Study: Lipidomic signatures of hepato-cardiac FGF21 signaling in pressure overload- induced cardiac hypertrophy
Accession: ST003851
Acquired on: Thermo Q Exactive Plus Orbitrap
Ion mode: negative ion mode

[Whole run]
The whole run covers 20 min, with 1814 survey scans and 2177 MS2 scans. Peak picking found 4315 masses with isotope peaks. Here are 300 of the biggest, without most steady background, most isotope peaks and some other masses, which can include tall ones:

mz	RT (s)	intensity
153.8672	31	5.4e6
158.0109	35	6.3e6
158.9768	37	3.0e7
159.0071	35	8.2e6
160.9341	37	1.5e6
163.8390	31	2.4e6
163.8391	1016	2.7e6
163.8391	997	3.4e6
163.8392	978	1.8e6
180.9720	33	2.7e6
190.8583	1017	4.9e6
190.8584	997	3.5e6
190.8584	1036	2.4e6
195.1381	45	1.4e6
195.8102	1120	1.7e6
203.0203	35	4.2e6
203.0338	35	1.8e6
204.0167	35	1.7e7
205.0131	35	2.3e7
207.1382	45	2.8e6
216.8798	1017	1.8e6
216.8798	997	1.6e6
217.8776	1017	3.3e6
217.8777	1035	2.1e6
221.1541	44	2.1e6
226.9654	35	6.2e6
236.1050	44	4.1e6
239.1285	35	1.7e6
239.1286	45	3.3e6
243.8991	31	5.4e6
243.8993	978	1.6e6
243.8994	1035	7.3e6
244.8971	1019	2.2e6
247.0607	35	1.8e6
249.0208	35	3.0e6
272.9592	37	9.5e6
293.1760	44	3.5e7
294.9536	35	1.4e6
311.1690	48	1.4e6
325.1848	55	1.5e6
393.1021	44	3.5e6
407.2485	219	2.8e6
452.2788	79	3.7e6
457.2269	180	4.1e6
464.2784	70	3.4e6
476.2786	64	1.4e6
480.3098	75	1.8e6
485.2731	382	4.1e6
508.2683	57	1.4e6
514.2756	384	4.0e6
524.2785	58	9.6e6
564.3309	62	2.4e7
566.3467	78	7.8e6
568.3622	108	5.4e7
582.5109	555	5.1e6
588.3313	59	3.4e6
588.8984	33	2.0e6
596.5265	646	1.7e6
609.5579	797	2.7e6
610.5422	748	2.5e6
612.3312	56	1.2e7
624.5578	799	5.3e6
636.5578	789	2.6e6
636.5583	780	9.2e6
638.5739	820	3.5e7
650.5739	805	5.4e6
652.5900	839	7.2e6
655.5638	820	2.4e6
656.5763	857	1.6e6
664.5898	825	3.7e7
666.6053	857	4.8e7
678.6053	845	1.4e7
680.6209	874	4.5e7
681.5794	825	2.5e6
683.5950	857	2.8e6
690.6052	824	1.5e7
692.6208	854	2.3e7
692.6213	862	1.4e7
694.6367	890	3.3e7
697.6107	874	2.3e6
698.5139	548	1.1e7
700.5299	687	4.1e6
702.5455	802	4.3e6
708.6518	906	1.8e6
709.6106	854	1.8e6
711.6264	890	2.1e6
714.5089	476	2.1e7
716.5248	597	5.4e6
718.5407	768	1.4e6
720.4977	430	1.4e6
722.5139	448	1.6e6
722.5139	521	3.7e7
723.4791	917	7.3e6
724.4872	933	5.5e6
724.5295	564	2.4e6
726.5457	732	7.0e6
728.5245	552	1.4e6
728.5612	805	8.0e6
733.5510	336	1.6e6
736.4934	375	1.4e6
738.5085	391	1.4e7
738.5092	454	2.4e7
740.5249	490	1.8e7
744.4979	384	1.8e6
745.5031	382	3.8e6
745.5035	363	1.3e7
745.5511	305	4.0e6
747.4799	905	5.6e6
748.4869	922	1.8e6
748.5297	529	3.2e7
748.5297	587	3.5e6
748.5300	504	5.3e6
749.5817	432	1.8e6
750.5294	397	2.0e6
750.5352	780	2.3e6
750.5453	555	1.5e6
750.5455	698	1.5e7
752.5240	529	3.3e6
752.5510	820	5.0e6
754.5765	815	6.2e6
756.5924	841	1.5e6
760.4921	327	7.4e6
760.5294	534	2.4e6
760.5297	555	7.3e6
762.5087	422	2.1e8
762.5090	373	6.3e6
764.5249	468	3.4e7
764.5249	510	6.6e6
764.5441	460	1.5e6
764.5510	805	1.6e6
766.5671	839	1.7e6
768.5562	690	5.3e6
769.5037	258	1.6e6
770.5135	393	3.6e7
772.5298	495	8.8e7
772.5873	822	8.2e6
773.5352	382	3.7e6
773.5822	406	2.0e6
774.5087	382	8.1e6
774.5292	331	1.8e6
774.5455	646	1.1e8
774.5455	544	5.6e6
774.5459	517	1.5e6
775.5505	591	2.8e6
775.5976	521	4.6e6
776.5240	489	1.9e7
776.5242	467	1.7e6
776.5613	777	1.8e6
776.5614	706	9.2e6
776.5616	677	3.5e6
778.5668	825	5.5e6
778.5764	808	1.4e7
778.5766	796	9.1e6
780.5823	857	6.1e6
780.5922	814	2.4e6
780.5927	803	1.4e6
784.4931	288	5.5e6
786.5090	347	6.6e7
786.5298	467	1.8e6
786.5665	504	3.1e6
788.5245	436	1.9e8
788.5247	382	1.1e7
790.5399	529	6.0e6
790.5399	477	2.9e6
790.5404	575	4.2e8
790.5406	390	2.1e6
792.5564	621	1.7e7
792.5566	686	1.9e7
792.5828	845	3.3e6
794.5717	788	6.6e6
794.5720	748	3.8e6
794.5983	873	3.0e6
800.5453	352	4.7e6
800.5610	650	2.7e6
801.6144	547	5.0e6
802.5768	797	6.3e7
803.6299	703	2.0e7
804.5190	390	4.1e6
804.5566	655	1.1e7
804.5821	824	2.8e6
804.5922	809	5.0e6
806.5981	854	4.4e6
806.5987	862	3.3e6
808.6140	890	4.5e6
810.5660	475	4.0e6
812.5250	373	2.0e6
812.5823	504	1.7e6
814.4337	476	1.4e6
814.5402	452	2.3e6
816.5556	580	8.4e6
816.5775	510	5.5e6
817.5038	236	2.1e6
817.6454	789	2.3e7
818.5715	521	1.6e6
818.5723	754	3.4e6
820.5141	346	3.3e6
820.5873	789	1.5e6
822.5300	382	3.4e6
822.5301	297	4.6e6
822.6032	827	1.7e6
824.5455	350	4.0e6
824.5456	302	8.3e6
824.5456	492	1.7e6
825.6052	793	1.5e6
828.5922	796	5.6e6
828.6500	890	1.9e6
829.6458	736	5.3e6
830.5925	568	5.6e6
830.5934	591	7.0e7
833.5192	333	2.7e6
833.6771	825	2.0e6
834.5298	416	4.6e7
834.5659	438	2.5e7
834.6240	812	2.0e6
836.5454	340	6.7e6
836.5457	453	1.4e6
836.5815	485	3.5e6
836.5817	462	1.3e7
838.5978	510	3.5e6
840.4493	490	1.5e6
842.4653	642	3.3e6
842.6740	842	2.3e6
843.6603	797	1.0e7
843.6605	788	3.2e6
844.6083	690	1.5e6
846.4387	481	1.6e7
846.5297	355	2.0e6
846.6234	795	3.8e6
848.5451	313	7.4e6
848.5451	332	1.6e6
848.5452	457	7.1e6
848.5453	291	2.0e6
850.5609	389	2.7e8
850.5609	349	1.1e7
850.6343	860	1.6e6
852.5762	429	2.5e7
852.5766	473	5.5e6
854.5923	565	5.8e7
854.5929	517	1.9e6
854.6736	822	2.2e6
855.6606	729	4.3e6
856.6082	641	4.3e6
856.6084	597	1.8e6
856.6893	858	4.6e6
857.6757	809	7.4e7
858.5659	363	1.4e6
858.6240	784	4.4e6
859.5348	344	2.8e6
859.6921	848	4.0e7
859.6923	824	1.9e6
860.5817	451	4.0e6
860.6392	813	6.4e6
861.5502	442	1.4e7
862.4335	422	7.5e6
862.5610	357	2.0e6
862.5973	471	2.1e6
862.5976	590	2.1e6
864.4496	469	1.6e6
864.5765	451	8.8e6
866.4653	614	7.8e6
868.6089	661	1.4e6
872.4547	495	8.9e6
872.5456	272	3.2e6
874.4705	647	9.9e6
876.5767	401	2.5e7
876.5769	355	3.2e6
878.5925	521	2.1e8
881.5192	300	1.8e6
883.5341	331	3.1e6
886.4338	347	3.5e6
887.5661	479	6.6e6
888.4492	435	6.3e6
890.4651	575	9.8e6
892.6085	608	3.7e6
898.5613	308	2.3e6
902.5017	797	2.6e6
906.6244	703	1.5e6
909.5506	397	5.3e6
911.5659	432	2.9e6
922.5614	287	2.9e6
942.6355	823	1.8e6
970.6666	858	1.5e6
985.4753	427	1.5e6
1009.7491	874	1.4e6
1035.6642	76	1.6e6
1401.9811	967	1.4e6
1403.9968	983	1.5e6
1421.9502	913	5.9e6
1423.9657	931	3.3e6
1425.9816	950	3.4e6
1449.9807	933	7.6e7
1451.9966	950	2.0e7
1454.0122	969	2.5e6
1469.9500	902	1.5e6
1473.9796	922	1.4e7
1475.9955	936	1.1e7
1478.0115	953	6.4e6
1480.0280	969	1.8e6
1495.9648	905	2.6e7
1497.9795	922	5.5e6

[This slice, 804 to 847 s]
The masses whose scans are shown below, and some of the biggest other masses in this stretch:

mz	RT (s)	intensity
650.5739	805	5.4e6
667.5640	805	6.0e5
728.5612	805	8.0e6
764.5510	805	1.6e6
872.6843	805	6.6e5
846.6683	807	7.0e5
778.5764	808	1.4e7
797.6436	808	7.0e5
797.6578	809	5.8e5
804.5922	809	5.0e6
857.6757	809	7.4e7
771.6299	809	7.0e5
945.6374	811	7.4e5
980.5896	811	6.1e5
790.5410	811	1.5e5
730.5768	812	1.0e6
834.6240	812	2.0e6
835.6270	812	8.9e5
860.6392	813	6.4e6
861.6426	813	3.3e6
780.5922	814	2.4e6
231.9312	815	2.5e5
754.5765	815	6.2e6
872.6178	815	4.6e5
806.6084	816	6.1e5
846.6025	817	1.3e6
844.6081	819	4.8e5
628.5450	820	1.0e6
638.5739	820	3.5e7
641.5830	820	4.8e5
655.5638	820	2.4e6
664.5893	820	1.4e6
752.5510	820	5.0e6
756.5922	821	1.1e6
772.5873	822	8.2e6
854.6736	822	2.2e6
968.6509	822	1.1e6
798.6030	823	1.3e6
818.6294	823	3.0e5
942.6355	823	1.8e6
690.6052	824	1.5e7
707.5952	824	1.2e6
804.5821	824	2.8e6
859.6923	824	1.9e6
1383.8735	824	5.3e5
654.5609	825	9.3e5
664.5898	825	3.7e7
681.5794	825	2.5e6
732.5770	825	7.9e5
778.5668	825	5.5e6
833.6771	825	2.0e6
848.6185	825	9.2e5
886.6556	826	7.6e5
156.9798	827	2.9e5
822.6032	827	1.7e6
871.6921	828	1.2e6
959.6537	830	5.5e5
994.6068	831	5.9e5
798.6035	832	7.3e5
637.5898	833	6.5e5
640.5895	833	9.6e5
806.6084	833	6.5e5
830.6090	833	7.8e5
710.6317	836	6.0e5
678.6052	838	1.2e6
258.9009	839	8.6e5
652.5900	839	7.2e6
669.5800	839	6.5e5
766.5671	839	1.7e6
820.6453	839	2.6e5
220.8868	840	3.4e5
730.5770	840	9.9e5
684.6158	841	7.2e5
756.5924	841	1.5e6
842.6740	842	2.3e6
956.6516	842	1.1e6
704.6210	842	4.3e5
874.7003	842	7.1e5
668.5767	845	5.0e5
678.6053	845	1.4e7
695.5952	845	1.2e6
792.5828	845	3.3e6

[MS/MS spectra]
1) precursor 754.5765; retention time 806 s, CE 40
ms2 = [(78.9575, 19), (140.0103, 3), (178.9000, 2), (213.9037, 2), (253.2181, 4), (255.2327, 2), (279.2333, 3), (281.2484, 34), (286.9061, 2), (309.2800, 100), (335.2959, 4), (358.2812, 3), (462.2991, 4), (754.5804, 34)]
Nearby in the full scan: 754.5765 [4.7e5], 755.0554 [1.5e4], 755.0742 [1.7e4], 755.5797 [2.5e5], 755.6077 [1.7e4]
C43H81NO7P-; most likely C43H82NO7P as [M-H]-. No structure assigned. Estimated probability 0.96. Class: Glycerophospholipids.
Peak formulas, by exact mass: 754.5804 = C43H81NO7P- precursor | 462.2991 = C23H45NO6P- | 335.2959 = C22H39O2- | 309.2800 = C20H37O2- | 281.2484 = C18H33O2-

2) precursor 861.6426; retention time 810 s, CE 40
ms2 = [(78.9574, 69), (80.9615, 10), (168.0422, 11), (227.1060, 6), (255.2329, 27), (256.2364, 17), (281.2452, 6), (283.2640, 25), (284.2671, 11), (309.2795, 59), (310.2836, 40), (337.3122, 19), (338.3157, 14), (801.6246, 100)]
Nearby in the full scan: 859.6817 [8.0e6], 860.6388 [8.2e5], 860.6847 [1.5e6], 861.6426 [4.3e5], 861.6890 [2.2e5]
Probably PC 38:1, C46H90NO8P, as [M+HCOO]-. What was isolated is the M+1 isotope of that ion. Estimated probability 0.89.

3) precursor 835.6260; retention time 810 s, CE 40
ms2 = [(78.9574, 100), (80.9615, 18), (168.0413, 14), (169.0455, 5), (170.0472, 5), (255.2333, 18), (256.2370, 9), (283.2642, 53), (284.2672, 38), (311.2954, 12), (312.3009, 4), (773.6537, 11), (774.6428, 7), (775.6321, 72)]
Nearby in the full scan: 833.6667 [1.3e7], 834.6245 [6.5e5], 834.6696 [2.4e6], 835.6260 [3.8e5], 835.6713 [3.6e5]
Best ion formula, uncertain: C45H89NO10P-. What was isolated is the M+1 isotope of that ion. The spectrum may be mixed.

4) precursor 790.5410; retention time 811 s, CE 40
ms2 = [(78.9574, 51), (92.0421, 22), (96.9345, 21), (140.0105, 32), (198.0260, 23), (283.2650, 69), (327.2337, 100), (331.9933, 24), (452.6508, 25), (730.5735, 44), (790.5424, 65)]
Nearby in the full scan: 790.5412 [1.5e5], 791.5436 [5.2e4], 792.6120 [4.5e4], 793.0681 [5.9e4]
Fragments are those of a phosphatidylethanolamine. Mass fits PE 18:0_22:6, C45H78NO8P, as [M-H]-.
Peak formulas, by exact mass: 790.5424 = C45H77NO8P- precursor | 140.0105 = C6H4O4-•

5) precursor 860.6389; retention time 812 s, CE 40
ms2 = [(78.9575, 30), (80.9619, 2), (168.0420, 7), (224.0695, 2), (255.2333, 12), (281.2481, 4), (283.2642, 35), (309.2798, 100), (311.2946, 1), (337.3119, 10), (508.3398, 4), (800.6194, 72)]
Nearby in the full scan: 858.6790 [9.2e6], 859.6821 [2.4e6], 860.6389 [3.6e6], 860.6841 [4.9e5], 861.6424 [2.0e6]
The fragments point to phosphatidylcholine: PC 18:0_20:1, C46H90NO8P, [M+HCOO]-.
Peak formulas, by exact mass: 508.3398 = C25H51NO7P- | 309.2798 = C20H37O2- | 283.2642 = C18H35O2- | 281.2481 = C18H33O2- | 255.2333 = C16H31O2- | 168.0420 = C4H11NO4P-

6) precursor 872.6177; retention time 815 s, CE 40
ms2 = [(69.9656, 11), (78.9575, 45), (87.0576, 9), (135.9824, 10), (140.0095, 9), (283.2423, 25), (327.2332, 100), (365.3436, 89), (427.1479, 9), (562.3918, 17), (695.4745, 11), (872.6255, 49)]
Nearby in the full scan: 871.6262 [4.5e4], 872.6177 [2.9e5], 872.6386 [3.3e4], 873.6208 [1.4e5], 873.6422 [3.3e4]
C51H87NO8P-; most likely C51H88NO8P as [M-H]-. No structure assigned.

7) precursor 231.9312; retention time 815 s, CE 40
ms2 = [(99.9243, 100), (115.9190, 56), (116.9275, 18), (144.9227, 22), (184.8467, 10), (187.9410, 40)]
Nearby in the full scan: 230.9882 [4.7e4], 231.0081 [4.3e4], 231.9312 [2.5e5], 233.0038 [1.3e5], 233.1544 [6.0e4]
Likely inorganic or metal-containing ion. Estimated probability 0.80.

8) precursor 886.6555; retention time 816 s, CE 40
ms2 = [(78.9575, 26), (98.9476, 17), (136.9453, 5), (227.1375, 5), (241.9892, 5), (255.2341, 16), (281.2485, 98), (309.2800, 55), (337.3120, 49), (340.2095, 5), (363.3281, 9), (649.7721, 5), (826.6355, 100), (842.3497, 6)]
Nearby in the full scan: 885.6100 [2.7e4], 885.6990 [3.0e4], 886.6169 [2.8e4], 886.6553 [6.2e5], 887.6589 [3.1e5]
Fragments are those of a phosphatidylcholine. Mass fits PC 40:2, C48H92NO8P, as [M+HCOO]-.
Peak formulas, by exact mass: 309.2800 = C20H37O2- | 281.2485 = C18H33O2-

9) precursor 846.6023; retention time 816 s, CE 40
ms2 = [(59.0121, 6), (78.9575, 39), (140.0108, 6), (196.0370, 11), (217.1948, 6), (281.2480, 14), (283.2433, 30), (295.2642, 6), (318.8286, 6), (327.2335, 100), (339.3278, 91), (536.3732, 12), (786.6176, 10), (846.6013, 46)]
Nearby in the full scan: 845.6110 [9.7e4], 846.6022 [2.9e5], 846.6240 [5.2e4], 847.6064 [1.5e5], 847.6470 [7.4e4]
phosphatidylethanolamine; PE 22:0_22:6; C49H86NO8P; [M-H]-.
Peak formulas, by exact mass: 846.6013 = C49H85NO8P- precursor | 536.3732 = C34H50NO4- | 295.2642 = C19H35O2- | 283.2433 = C21H31- | 281.2480 = C18H33O2- | 196.0370 = C5H11NO5P- | 140.0108 = C2H7NO4P-

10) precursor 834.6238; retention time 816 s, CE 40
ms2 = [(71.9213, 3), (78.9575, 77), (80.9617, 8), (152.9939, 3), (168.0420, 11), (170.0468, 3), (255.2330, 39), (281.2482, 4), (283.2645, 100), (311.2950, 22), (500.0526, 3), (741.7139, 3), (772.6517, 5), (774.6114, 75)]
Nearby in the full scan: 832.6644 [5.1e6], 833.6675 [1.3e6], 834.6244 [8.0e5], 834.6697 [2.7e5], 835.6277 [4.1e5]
Probably PC 36:0, C44H88NO8P, as [M+HCOO]-. Estimated probability 0.83.
Peak formulas, by exact mass: 311.2950 = C20H39O2- | 283.2645 = C18H35O2- | 255.2330 = C16H31O2- | 168.0420 = C4H11NO4P-

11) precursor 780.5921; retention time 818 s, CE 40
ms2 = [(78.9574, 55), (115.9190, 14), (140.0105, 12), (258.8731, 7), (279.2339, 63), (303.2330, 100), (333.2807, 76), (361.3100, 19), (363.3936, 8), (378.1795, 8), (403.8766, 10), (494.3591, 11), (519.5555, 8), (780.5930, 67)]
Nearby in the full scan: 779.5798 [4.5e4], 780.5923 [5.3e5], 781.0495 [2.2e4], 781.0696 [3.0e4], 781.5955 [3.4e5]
Lipid PE O-40:4 (C45H84NO7P, [M-H]-); chains and positions are not fixed.

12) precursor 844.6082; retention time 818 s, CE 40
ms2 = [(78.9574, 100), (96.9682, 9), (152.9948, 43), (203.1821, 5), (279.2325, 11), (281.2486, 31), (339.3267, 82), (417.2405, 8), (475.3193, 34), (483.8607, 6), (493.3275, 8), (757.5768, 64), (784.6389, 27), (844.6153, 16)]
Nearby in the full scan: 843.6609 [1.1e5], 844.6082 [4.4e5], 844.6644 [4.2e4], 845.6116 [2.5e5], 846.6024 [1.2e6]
PS 18:1_22:0, C46H88NO10P, [M-H]-; phosphatidylserine by its class-specific fragments.
Peak formulas, by exact mass: 844.6153 = C46H87NO10P- precursor | 475.3193 = C25H48O6P- | 417.2405 = C21H38O6P- | 339.3267 = C22H43O2- | 281.2486 = C18H33O2- | 279.2325 = C18H31O2- | 152.9948 = C3H6O5P-

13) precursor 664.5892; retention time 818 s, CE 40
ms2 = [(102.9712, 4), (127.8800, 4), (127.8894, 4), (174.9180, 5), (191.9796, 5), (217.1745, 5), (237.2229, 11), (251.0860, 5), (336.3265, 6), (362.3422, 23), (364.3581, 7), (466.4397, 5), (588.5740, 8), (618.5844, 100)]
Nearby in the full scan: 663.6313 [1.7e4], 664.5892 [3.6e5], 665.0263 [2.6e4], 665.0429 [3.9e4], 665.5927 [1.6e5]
The ion is C41H78NO5-.

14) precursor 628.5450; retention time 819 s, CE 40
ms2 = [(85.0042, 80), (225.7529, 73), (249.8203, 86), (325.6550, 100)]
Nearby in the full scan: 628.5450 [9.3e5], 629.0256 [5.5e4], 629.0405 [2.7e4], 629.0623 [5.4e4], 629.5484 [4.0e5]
Likely inorganic or metal-containing ion. Estimated probability 0.65.

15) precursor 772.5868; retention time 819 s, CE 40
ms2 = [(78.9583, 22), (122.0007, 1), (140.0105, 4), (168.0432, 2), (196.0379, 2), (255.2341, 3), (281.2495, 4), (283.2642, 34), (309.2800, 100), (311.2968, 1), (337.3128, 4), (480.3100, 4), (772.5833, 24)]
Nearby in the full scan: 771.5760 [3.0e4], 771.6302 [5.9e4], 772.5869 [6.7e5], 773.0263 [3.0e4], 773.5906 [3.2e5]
[M-H]- of PE 18:0_20:1, C43H84NO8P (rule-based lipid annotation).
Peak formulas, by exact mass: 772.5833 = C43H83NO8P- precursor | 309.2800 = C20H37O2- | 283.2642 = C18H35O2- | 78.9583 = O3P-

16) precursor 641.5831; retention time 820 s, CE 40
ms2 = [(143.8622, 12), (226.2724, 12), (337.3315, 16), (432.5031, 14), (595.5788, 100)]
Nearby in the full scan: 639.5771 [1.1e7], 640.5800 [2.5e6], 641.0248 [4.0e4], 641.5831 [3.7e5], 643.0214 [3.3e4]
Likely inorganic or metal-containing ion. Estimated probability 0.65.

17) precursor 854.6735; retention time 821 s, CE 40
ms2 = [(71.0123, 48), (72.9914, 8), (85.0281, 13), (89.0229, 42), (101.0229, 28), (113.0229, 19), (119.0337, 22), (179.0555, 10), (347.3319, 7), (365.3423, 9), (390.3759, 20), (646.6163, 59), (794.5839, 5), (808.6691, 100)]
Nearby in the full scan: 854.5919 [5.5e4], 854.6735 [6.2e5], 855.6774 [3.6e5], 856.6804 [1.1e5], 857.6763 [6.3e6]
The ion is C49H92NO10-.

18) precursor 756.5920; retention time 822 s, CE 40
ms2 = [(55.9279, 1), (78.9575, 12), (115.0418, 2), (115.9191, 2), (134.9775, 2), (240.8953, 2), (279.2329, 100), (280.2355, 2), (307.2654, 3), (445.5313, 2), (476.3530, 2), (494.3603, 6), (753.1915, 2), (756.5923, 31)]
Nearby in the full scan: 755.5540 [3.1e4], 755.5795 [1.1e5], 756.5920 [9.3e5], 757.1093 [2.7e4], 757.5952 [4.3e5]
C43H83NO7P-; most likely C43H84NO7P as [M-H]-. No structure assigned. Estimated probability 0.98. Class: Glycerophospholipids.
Peak formulas, by exact mass: 756.5923 = C43H83NO7P- precursor | 494.3603 = C25H53NO6P- | 279.2329 = C18H31O2-

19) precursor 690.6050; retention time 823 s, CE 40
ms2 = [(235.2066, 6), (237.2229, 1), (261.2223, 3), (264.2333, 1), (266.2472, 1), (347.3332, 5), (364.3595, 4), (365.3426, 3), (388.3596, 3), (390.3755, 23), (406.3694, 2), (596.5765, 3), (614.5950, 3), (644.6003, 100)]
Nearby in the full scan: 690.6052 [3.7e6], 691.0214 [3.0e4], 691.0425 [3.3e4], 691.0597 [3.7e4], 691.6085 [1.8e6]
The ion is C43H80NO5-.

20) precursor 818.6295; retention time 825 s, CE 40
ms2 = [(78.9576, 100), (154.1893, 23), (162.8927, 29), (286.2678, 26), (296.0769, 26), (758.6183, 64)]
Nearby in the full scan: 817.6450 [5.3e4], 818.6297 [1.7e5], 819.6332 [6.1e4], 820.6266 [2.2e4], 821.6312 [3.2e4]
Best ion formula, uncertain: C45H89NO9P-.

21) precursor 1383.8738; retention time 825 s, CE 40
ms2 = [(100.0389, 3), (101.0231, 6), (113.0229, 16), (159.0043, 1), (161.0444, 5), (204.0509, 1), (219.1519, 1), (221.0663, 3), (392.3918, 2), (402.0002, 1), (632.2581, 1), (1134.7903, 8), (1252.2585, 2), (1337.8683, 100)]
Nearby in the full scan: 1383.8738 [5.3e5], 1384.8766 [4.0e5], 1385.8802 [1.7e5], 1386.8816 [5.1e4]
Best ion formula, uncertain: C69H127N2O25-. This spectrum alone may not be enough to confirm it. Estimated probability 0.60.
Peak formulas, by exact mass: 1337.8683 = C68H125N2O23- loss of CH2O2 | 161.0444 = C6H9O5-

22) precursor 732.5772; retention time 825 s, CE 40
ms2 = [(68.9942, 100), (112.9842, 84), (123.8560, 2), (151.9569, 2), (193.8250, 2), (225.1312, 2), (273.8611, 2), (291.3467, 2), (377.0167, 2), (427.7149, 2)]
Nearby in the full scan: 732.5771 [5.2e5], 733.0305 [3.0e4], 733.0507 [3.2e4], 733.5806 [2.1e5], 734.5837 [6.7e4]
Best ion formula, uncertain: C42H79NNaO7-. This ion alone may not settle the call. Some main peaks are unassigned, so the spectrum may be mixed.

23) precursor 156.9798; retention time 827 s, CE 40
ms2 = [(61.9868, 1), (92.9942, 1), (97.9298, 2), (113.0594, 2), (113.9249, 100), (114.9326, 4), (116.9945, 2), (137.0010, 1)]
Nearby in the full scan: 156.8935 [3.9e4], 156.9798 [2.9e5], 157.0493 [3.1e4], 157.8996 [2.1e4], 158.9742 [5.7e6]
Likely inorganic or metal-containing ion. Estimated probability 0.80.

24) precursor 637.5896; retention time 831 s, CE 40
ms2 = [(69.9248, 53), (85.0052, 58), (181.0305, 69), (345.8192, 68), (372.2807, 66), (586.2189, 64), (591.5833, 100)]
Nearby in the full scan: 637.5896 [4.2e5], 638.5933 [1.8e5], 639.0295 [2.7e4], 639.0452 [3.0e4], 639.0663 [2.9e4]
The ion is C39H77N2O4-. Some main peaks are unassigned, so the spectrum may be mixed.

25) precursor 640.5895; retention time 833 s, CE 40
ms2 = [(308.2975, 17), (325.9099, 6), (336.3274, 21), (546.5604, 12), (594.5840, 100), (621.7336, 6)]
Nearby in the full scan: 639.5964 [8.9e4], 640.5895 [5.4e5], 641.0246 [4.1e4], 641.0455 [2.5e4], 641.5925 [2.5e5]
The ion is C39H78NO5-.

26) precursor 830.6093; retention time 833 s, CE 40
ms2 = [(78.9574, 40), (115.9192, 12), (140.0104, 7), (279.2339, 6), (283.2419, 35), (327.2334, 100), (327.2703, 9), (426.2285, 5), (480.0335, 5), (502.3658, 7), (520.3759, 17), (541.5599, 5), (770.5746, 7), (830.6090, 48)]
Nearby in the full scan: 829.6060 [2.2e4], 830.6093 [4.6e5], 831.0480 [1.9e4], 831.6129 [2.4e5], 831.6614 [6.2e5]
Tentatively the lipid PE O-44:7 (C49H86NO7P, [M-H]-). Estimated probability 0.50.
Peak formulas, by exact mass: 830.6090 = C49H85NO7P- precursor | 520.3759 = C27H55NO6P- | 502.3658 = C27H53NO5P- | 283.2419 = C21H31-

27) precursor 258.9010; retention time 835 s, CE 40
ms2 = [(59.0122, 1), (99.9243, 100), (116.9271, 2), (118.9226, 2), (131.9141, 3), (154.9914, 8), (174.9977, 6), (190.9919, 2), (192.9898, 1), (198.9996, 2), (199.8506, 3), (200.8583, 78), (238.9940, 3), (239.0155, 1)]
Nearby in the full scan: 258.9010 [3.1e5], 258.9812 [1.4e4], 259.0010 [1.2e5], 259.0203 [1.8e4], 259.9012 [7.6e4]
Likely inorganic or metal-containing ion. Estimated probability 0.80.

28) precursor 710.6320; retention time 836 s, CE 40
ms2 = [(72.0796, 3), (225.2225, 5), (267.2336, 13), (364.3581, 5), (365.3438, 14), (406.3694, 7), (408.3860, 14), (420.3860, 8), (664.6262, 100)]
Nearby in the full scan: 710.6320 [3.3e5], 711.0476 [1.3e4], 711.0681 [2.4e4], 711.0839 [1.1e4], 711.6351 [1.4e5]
The ion is C43H84NO6-.

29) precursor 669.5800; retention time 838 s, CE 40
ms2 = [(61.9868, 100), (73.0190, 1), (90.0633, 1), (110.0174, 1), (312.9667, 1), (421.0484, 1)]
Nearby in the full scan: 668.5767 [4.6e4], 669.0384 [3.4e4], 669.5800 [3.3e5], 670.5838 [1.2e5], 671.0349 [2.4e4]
Likely inorganic or metal-containing ion. Estimated probability 0.65.

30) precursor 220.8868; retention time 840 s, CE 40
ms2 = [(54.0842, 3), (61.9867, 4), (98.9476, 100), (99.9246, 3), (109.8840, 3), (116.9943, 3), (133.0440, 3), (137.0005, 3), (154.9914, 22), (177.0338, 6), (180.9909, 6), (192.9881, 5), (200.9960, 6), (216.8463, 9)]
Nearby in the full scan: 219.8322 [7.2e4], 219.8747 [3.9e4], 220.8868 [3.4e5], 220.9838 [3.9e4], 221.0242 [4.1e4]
Likely inorganic or metal-containing ion. Estimated probability 0.80.

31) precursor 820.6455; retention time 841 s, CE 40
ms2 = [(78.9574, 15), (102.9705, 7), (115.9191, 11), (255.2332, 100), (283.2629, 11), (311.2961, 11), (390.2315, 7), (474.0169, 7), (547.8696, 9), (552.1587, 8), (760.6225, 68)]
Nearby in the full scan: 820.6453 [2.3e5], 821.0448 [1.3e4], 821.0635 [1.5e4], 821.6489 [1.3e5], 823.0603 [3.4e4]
Tentatively the lipid PC O-36:0 (C44H90NO7P, [M+HCOO]-). Estimated probability 0.61.
Peak formulas, by exact mass: 760.6225 = C43H87NO7P- loss of C2H4O2 | 283.2629 = C18H35O2- | 255.2332 = C16H31O2-

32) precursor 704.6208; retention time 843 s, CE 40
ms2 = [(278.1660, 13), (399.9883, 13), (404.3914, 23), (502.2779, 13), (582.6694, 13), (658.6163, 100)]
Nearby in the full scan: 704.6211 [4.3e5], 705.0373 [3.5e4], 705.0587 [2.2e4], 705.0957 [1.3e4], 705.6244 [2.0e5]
Best ion formula, uncertain: C44H82NO5-.

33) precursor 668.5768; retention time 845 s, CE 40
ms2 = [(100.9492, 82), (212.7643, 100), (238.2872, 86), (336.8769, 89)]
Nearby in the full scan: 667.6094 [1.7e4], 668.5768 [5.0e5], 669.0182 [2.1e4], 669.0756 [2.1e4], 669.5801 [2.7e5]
Likely inorganic or metal-containing ion. Estimated probability 0.65.

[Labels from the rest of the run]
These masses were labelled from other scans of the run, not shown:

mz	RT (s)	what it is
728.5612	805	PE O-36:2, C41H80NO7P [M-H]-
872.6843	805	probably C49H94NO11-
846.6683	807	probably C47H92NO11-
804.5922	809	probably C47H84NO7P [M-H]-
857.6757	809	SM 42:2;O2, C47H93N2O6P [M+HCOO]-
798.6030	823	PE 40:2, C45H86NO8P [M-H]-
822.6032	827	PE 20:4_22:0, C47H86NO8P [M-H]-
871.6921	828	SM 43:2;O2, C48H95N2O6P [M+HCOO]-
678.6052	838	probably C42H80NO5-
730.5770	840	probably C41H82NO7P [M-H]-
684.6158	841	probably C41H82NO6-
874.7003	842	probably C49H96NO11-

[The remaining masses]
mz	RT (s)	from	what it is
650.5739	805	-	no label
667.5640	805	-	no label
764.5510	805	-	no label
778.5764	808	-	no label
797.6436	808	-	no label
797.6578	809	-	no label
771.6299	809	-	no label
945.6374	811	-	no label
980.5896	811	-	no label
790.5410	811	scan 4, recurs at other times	PE 18:0_22:6, C45H78NO8P [M-H]- (perhaps background, or a peak's tail)
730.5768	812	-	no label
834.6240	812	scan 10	likely PC 36:0, C44H88NO8P [M+HCOO]-
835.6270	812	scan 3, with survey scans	probably an isotope peak of 834.6240
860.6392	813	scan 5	PC 18:0_20:1, C46H90NO8P [M+HCOO]-
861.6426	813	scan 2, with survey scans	probably an isotope peak of 860.6392
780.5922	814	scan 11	likely PE O-40:4, C45H84NO7P [M-H]-
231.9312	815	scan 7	probably an inorganic or metal-containing ion
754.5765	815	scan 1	probably C43H82NO7P [M-H]-
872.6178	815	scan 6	probably C51H88NO8P [M-H]-
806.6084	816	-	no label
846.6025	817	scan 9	PE 22:0_22:6, C49H86NO8P [M-H]-
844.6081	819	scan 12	PS 18:1_22:0, C46H88NO10P [M-H]-
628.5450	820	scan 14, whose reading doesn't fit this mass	no label
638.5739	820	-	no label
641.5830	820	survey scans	probably an isotope peak of 638.5739
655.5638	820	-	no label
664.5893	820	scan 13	probably C41H78NO5-
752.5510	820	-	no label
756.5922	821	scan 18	probably C43H84NO7P [M-H]-
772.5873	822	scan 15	PE 18:0_20:1, C43H84NO8P [M-H]-
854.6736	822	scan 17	probably C49H92NO10-
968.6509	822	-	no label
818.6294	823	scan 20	tentatively C45H89NO9P-
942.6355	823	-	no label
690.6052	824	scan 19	probably C43H80NO5-
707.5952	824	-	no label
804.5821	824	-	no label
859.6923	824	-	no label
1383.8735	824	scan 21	tentatively C69H127N2O25-
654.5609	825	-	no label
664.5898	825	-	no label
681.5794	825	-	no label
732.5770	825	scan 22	tentatively C42H79NNaO7- (the spectrum may be mixed)
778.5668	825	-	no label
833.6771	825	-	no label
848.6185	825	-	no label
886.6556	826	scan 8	PC 40:2, C48H92NO8P [M+HCOO]-
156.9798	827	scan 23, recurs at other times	probably an inorganic or metal-containing ion (perhaps background, or a peak's tail)
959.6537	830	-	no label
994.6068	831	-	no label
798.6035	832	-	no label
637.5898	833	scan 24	probably C39H77N2O4- (the spectrum may be mixed)
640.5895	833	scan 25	probably C39H78NO5-
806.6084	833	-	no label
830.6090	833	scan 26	tentatively PE O-44:7, C49H86NO7P [M-H]-
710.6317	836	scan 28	probably C43H84NO6-
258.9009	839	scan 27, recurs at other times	probably an inorganic or metal-containing ion (perhaps background, or a peak's tail)
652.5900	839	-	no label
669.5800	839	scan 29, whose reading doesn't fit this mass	no label
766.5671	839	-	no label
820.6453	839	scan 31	tentatively PC O-36:0, C44H90NO7P [M+HCOO]-
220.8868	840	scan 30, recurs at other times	probably an inorganic or metal-containing ion (perhaps background, or a peak's tail)
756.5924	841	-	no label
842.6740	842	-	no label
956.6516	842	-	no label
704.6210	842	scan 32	tentatively C44H82NO5-
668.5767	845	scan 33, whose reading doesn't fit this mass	no label
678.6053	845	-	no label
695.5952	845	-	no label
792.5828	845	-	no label